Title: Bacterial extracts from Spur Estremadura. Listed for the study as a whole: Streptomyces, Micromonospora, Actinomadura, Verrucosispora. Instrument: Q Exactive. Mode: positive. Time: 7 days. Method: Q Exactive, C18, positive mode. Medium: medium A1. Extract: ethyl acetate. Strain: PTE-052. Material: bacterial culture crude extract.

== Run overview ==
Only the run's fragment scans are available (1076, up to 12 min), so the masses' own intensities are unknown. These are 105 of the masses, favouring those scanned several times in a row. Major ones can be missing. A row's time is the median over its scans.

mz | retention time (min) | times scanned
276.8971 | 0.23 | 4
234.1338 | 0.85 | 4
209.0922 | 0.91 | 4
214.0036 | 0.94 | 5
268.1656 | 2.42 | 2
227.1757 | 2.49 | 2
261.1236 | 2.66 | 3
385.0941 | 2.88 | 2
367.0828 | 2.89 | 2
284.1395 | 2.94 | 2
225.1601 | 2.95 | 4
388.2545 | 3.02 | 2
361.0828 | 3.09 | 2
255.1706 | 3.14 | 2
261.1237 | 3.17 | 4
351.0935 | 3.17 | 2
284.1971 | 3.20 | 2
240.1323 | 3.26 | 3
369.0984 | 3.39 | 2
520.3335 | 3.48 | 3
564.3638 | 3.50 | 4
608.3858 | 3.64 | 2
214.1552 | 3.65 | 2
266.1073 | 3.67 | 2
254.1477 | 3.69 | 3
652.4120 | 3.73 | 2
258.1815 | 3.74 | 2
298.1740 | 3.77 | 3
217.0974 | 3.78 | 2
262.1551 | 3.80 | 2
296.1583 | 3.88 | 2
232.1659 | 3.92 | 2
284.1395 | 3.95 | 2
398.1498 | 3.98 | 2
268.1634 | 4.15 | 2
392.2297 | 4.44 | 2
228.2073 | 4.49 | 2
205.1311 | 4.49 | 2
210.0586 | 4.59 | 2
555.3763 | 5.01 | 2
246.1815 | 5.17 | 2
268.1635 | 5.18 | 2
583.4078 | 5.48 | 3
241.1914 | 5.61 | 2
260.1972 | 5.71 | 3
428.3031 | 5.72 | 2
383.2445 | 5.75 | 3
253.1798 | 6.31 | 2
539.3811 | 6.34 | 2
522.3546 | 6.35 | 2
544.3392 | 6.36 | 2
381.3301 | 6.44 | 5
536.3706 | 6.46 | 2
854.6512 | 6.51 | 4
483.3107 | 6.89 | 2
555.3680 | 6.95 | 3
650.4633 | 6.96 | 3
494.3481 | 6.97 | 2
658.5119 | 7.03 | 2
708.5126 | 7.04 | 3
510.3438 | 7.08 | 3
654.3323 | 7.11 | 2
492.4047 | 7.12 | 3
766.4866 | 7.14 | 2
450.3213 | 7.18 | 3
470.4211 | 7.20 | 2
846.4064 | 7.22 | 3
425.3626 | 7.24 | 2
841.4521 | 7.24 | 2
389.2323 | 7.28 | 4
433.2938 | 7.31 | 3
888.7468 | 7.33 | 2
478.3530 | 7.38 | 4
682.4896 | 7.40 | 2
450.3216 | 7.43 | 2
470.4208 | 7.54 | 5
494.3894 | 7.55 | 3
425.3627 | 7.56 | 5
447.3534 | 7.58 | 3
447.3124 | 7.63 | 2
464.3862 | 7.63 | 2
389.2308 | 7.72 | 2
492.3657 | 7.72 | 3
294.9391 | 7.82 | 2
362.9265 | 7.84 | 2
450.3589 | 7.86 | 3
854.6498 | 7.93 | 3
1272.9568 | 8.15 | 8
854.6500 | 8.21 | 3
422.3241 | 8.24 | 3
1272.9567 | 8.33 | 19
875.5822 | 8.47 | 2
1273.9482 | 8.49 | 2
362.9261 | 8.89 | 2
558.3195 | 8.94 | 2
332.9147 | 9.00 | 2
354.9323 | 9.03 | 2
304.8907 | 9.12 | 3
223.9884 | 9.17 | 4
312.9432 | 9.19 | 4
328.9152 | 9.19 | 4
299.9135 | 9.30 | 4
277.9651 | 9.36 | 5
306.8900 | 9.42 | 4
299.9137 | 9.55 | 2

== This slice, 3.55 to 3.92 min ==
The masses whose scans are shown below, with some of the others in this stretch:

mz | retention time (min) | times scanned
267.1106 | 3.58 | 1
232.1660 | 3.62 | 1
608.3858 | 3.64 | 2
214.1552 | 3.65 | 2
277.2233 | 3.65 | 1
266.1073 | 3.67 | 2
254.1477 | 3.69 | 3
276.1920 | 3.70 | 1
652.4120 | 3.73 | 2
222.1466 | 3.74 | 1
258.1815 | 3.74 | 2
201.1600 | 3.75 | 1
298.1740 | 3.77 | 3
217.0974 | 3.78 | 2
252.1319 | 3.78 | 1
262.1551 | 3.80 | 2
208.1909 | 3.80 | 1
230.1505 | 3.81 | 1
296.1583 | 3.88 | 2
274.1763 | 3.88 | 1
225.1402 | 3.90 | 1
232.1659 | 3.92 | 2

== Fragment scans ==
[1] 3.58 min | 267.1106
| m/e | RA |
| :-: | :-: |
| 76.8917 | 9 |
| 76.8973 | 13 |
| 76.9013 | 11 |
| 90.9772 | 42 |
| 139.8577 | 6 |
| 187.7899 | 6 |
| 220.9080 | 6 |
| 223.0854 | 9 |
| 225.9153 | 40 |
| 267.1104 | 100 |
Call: Tentative composition C14H16N2NaO2+. A better scan would help confirm this.

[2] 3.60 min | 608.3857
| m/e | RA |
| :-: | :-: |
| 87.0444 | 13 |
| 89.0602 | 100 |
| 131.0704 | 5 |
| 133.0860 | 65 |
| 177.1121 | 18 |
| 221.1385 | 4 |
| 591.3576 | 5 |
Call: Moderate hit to HO-PEG13-OH, OCCOCCOCCOCCOCCOCCOCCOCCOCCOCCOCCOCCOCCO; C26H54O14 as [M+NH4]+. The formula is firmer than the structure.
Peaks: 221.1385 C10H21O5+; 177.1121 C8H17O4+; 133.0860 C6H13O3+; 89.0602 C4H9O2+; 87.0444 C4H7O2+

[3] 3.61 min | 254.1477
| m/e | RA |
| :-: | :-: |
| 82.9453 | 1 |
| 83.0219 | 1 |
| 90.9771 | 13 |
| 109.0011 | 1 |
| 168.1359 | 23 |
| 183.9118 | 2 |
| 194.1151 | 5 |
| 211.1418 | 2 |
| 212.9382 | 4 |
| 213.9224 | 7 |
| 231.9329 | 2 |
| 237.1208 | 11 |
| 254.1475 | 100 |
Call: Likely formula C10H21N3O3 ([M+Na]+, ion C10H21N3NaO3+).
Peaks: 254.1475 C10H21N3NaO3+ precursor; 237.1208 C10H18N2NaO3+; 211.1418 C9H20N2NaO2+; 194.1151 C9H17NNaO2+; 168.1359 C8H19NNaO+

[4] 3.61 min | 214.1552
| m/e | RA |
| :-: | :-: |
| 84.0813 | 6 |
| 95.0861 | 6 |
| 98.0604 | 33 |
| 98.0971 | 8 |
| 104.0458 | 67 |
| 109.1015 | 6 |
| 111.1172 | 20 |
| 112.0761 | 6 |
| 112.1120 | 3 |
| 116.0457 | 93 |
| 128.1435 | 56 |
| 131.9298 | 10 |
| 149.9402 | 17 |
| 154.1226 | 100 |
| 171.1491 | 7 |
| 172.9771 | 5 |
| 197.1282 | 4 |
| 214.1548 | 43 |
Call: Composition C10H20N3O2+; not identified further.
Peaks: 214.1548 C10H20N3O2+ precursor; 197.1282 C10H17N2O2+; 171.1491 C9H19N2O+; 154.1226 C9H16NO+; 128.1435 C8H18N+; 116.0457 C3H6N3O2+; 112.0761 C6H10NO+; 111.1172 C8H15+; 109.1015 C8H13+; 98.0971 C6H12N+; 98.0604 C5H8NO+; 95.0861 C7H11+; 84.0813 C5H10N+

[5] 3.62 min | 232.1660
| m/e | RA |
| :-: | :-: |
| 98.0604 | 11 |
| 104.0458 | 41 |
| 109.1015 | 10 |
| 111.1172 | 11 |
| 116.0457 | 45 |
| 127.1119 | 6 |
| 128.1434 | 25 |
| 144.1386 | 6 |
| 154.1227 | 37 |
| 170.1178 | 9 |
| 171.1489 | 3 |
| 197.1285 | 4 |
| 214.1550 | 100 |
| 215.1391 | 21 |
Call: Appears at about the same time as scan 3, and together they fit one molecule, C10H21N3O3, as [M+Na]+ there and [M+H]+ here. That would make the ion C10H22N3O3+.
Peaks: 215.1391 C10H19N2O3+; 214.1550 C10H20N3O2+; 170.1178 C9H16NO2+; 154.1227 C9H16NO+; 144.1386 C8H18NO+; 128.1434 C8H18N+; 127.1119 C8H15O+; 116.0457 C3H6N3O2+; 111.1172 C8H15+; 109.1015 C8H13+; 98.0604 C5H8NO+

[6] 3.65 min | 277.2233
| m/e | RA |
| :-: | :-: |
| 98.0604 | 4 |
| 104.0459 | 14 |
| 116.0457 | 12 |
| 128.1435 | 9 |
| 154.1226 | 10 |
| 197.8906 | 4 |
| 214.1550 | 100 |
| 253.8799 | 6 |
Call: Small ions: 128.1435 C8H18N+. Tentative formulas, best first: C12H29N4O3+ 0.34.

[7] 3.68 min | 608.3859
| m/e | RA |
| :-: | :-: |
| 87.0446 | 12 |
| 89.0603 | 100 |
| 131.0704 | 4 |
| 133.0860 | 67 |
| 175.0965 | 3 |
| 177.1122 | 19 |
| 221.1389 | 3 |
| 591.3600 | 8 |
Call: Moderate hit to HO-PEG13-OH, OCCOCCOCCOCCOCCOCCOCCOCCOCCOCCOCCOCCOCCO; C26H54O14 as [M+NH4]+. The formula is firmer than the structure.
Peaks: 221.1389 C10H21O5+; 177.1122 C8H17O4+; 133.0860 C6H13O3+; 89.0603 C4H9O2+; 87.0446 C4H7O2+

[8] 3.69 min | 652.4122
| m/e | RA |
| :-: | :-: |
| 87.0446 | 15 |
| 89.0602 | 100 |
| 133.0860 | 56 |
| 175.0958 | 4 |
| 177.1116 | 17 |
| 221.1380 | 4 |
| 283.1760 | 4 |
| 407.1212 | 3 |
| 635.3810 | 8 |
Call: Tentative: HO-PEG14-OH (C28H58O15, [M+NH4]+), C(CO)OCCOCCOCCOCCOCCOCCOCCOCCOCCOCCOCCOCCOCCO, or a close isomer.
Peaks: 221.1380 C10H21O5+; 177.1116 C8H17O4+; 175.0958 C8H15O4+; 133.0860 C6H13O3+; 89.0602 C4H9O2+; 87.0446 C4H7O2+

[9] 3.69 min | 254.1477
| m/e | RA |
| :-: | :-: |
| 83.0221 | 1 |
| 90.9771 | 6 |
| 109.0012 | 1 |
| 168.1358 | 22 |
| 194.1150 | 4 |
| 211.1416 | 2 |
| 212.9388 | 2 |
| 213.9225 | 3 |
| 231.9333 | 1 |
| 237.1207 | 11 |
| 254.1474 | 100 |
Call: Likely formula C10H21N3O3 ([M+Na]+, ion C10H21N3NaO3+).
Peaks: 254.1474 C10H21N3NaO3+ precursor; 237.1207 C10H18N2NaO3+; 211.1416 C9H20N2NaO2+; 194.1150 C9H17NNaO2+; 168.1358 C8H19NNaO+

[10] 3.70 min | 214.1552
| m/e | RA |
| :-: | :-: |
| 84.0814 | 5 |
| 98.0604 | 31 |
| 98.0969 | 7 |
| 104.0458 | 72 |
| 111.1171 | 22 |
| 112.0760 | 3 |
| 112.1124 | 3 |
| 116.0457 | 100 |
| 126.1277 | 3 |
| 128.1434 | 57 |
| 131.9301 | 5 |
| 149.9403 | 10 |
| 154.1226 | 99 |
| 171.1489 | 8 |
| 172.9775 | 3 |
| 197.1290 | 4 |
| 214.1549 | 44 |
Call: Composition C10H20N3O2+; not identified further.
Peaks: 214.1549 C10H20N3O2+ precursor; 197.1290 C10H17N2O2+; 171.1489 C9H19N2O+; 154.1226 C9H16NO+; 128.1434 C8H18N+; 116.0457 C3H6N3O2+; 111.1171 C8H15+; 98.0969 C6H12N+; 98.0604 C5H8NO+; 84.0814 C5H10N+

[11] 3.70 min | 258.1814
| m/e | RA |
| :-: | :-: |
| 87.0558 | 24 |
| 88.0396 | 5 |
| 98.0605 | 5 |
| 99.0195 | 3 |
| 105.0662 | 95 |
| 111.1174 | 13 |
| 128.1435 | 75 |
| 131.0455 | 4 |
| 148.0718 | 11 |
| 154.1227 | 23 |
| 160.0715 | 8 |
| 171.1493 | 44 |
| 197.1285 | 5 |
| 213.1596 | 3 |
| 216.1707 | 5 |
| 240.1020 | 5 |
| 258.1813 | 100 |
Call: Tentative composition C12H24N3O3+. Another ion of the same compound would help confirm this.
Peaks: 258.1813 C12H24N3O3+ precursor; 216.1707 C10H22N3O2+; 197.1285 C10H17N2O2+; 171.1493 C9H19N2O+; 160.0715 C5H10N3O3+; 154.1227 C9H16NO+; 148.0718 C4H10N3O3+; 131.0455 C4H7N2O3+; 128.1435 C8H18N+; 111.1174 C8H15+; 105.0662 C3H9N2O2+; 98.0605 C5H8NO+; 88.0396 C3H6NO2+; 87.0558 C3H7N2O+

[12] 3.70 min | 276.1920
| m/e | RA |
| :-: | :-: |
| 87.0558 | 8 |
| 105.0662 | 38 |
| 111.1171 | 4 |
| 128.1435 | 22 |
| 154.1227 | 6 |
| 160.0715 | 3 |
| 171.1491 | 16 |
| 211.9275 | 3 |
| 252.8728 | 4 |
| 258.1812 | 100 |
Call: Tentative composition C12H26N3O4+.
Peaks: 258.1812 C12H24N3O3+; 171.1491 C9H19N2O+; 154.1227 C9H16NO+; 128.1435 C8H18N+; 105.0662 C3H9N2O2+; 87.0558 C3H7N2O+

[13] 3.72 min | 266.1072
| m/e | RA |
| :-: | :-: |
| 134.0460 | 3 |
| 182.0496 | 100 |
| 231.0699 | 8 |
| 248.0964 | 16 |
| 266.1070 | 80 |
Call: [M+H]+ of C11H15N5OS, probably CSc1nc(NCC=C(C)CO)c2[nH]cnc2n1. Likely class: Imidazopyrimidines.
Peaks: 266.1070 C11H16N5OS+ precursor; 248.0964 C11H14N5S+; 231.0699 C11H11N4S+; 182.0496 C6H8N5S+
Ranked candidates for C11H15N5OS [M+H]+: 0.80 CSc1nc(NCC=C(C)CO)c2[nH]cnc2n1; 0.20 something else

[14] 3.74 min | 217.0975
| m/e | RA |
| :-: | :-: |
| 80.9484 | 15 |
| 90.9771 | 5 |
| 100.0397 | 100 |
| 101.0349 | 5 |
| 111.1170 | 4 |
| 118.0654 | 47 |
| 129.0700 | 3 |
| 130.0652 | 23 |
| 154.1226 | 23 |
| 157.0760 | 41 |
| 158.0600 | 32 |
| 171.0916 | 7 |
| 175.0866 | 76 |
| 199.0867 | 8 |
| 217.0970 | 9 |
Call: Composition C12H13N2O2+; not identified further.
Peaks: 217.0970 C12H13N2O2+ precursor; 199.0867 C12H11N2O+; 175.0866 C10H11N2O+; 171.0916 C11H11N2+; 158.0600 C10H8NO+; 157.0760 C10H9N2+; 130.0652 C9H8N+; 118.0654 C8H8N+; 101.0349 C3H5N2O2+; 100.0397 C4H6NO2+

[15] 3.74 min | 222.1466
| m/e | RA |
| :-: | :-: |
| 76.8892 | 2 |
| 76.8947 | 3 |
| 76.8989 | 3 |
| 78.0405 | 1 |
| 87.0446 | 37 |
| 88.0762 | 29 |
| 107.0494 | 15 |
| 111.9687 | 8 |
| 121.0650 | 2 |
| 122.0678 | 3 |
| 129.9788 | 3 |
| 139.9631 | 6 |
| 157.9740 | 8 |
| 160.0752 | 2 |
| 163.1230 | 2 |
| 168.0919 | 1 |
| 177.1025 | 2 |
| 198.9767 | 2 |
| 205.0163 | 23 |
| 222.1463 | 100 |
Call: Small ions: 163.1230 C10H15N2+, 88.0762 C4H10NO+, 87.0446 C4H7O2+.

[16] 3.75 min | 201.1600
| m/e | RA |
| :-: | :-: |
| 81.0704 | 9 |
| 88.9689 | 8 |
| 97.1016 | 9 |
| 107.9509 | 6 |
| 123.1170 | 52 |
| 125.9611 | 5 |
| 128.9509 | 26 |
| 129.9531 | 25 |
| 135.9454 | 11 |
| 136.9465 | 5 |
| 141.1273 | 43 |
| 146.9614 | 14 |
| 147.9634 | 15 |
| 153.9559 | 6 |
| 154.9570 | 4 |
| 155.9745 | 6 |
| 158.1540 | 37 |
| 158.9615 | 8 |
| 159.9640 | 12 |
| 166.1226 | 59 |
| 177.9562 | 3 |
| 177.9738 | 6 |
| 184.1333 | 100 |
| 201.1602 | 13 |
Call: Likely formula C10H20N2O2 ([M+H]+, ion C10H21N2O2+).
Peaks: 201.1602 C10H21N2O2+ precursor; 184.1333 C10H18NO2+; 166.1226 C10H16NO+; 158.1540 C9H20NO+; 141.1273 C9H17O+; 123.1170 C9H15+; 97.1016 C7H13+; 81.0704 C6H9+
Ranked candidates for C10H20N2O2 [M+H]+: 0.26 8-oxononylurea, CC(=O)CCCCCCCNC(N)=O; 0.74 something else

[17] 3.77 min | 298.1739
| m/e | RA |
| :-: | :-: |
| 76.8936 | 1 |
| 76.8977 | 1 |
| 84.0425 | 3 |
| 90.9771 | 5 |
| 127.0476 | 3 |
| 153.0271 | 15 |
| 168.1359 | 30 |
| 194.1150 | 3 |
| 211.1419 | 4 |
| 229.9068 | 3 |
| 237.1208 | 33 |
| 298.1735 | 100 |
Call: Tentative composition C12H25N3NaO4+.
Peaks: 298.1735 C12H25N3NaO4+ precursor; 237.1208 C10H18N2NaO3+; 211.1419 C9H20N2NaO2+; 194.1150 C9H17NNaO2+; 168.1359 C8H19NNaO+; 153.0271 C4H6N2NaO3+; 127.0476 C3H8N2NaO2+; 84.0425 C2H7NNaO+

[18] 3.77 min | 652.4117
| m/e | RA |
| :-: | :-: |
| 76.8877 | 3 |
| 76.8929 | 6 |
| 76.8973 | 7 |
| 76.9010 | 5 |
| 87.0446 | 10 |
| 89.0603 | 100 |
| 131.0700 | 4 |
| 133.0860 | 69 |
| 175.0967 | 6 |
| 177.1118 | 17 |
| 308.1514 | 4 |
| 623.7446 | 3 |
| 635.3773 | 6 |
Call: [M+NH4]+ of C28H58O15. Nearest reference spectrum HO-PEG14-OH, OCCOCCOCCOCCOCCOCCOCCOCCOCCOCCOCCOCCOCCOCCO; the fit is partial, so an isomer is as likely.
Peaks: 177.1118 C8H17O4+; 175.0967 C8H15O4+; 133.0860 C6H13O3+; 131.0700 C6H11O3+; 89.0603 C4H9O2+; 87.0446 C4H7O2+

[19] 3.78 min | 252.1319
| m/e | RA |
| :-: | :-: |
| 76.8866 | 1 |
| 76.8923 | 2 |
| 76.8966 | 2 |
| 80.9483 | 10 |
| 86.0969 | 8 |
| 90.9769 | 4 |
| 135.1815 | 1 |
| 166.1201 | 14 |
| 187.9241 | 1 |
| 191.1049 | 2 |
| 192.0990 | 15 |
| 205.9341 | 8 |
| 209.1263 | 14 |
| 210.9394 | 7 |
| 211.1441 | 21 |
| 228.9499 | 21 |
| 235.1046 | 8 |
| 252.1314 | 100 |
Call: Losses from the precursor: NH3 to 235.1046, HNCO to 209.1263. Small ions: 86.0969 C5H12N+.

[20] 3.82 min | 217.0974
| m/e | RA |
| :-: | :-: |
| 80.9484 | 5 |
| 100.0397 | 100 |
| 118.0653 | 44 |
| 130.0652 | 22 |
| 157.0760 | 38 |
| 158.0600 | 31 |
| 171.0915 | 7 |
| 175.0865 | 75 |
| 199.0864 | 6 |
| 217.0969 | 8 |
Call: Composition C12H13N2O2+; not identified further. Likely class: Indoles and derivatives.
Peaks: 217.0969 C12H13N2O2+ precursor; 199.0864 C12H11N2O+; 175.0865 C10H11N2O+; 171.0915 C11H11N2+; 158.0600 C10H8NO+; 157.0760 C10H9N2+; 130.0652 C9H8N+; 118.0653 C8H8N+; 100.0397 C4H6NO2+

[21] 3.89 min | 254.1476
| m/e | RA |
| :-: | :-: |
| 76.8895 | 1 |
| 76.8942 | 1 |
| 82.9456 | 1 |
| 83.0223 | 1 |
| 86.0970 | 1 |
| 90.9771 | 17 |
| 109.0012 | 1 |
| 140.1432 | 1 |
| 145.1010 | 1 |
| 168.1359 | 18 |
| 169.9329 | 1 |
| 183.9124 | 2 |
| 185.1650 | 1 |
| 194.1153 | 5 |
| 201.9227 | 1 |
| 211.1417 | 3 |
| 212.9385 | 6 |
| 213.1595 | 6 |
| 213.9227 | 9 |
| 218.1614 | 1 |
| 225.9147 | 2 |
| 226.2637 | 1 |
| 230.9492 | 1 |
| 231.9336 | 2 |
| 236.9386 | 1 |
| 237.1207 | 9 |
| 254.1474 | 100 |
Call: Likely formula C10H21N3O3 ([M+Na]+, ion C10H21N3NaO3+).

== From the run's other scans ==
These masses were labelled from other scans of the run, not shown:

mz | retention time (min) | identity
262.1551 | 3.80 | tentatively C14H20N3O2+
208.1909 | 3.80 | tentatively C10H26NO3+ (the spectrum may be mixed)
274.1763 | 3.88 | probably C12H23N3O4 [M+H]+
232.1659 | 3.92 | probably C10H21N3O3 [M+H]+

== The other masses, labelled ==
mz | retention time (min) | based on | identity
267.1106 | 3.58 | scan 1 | tentatively C14H16N2NaO2+
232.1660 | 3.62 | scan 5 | probably C10H21N3O3 [M+H]+
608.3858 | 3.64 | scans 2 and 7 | tentatively HO-PEG13-OH or an isomer, C26H54O14 [M+NH4]+, usually a lab contaminant
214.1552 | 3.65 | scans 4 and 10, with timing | probably [M+H-H2O]+ of the molecule that gives 232.1660 (C10H21N3O3)
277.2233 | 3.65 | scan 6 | no label
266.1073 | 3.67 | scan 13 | likely CSc1nc(NCC=C(C)CO)c2[nH]cnc2n1, C11H15N5OS [M+H]+
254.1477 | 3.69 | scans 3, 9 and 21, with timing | probably [M+Na]+ of the molecule that gives 232.1660 (C10H21N3O3)
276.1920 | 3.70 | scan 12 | tentatively C12H26N3O4+
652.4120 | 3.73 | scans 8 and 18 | tentatively HO-PEG14-OH or an isomer, C28H58O15 [M+NH4]+, usually a lab contaminant
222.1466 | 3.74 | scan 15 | no label
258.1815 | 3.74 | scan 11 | tentatively C12H24N3O3+
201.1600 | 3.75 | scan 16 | probably C10H20N2O2 [M+H]+
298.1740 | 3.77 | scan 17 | tentatively C12H25N3NaO4+
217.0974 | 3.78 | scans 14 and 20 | C12H13N2O2+
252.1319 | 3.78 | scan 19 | no label
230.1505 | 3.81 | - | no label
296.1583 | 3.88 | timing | probably [M+Na]+ of the molecule that gives 274.1763 (C12H23N3O4)
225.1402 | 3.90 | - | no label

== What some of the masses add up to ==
- At 3.62 min, 3 masses probably come from one molecule, C10H21N3O3: 232.1660 [M+H]+, 254.1477 [M+Na]+ and 214.1552 [M+H-H2O]+.
- At 3.88 min, 2 masses probably come from one molecule, C12H23N3O4: 274.1763 [M+H]+ and 296.1583 [M+Na]+.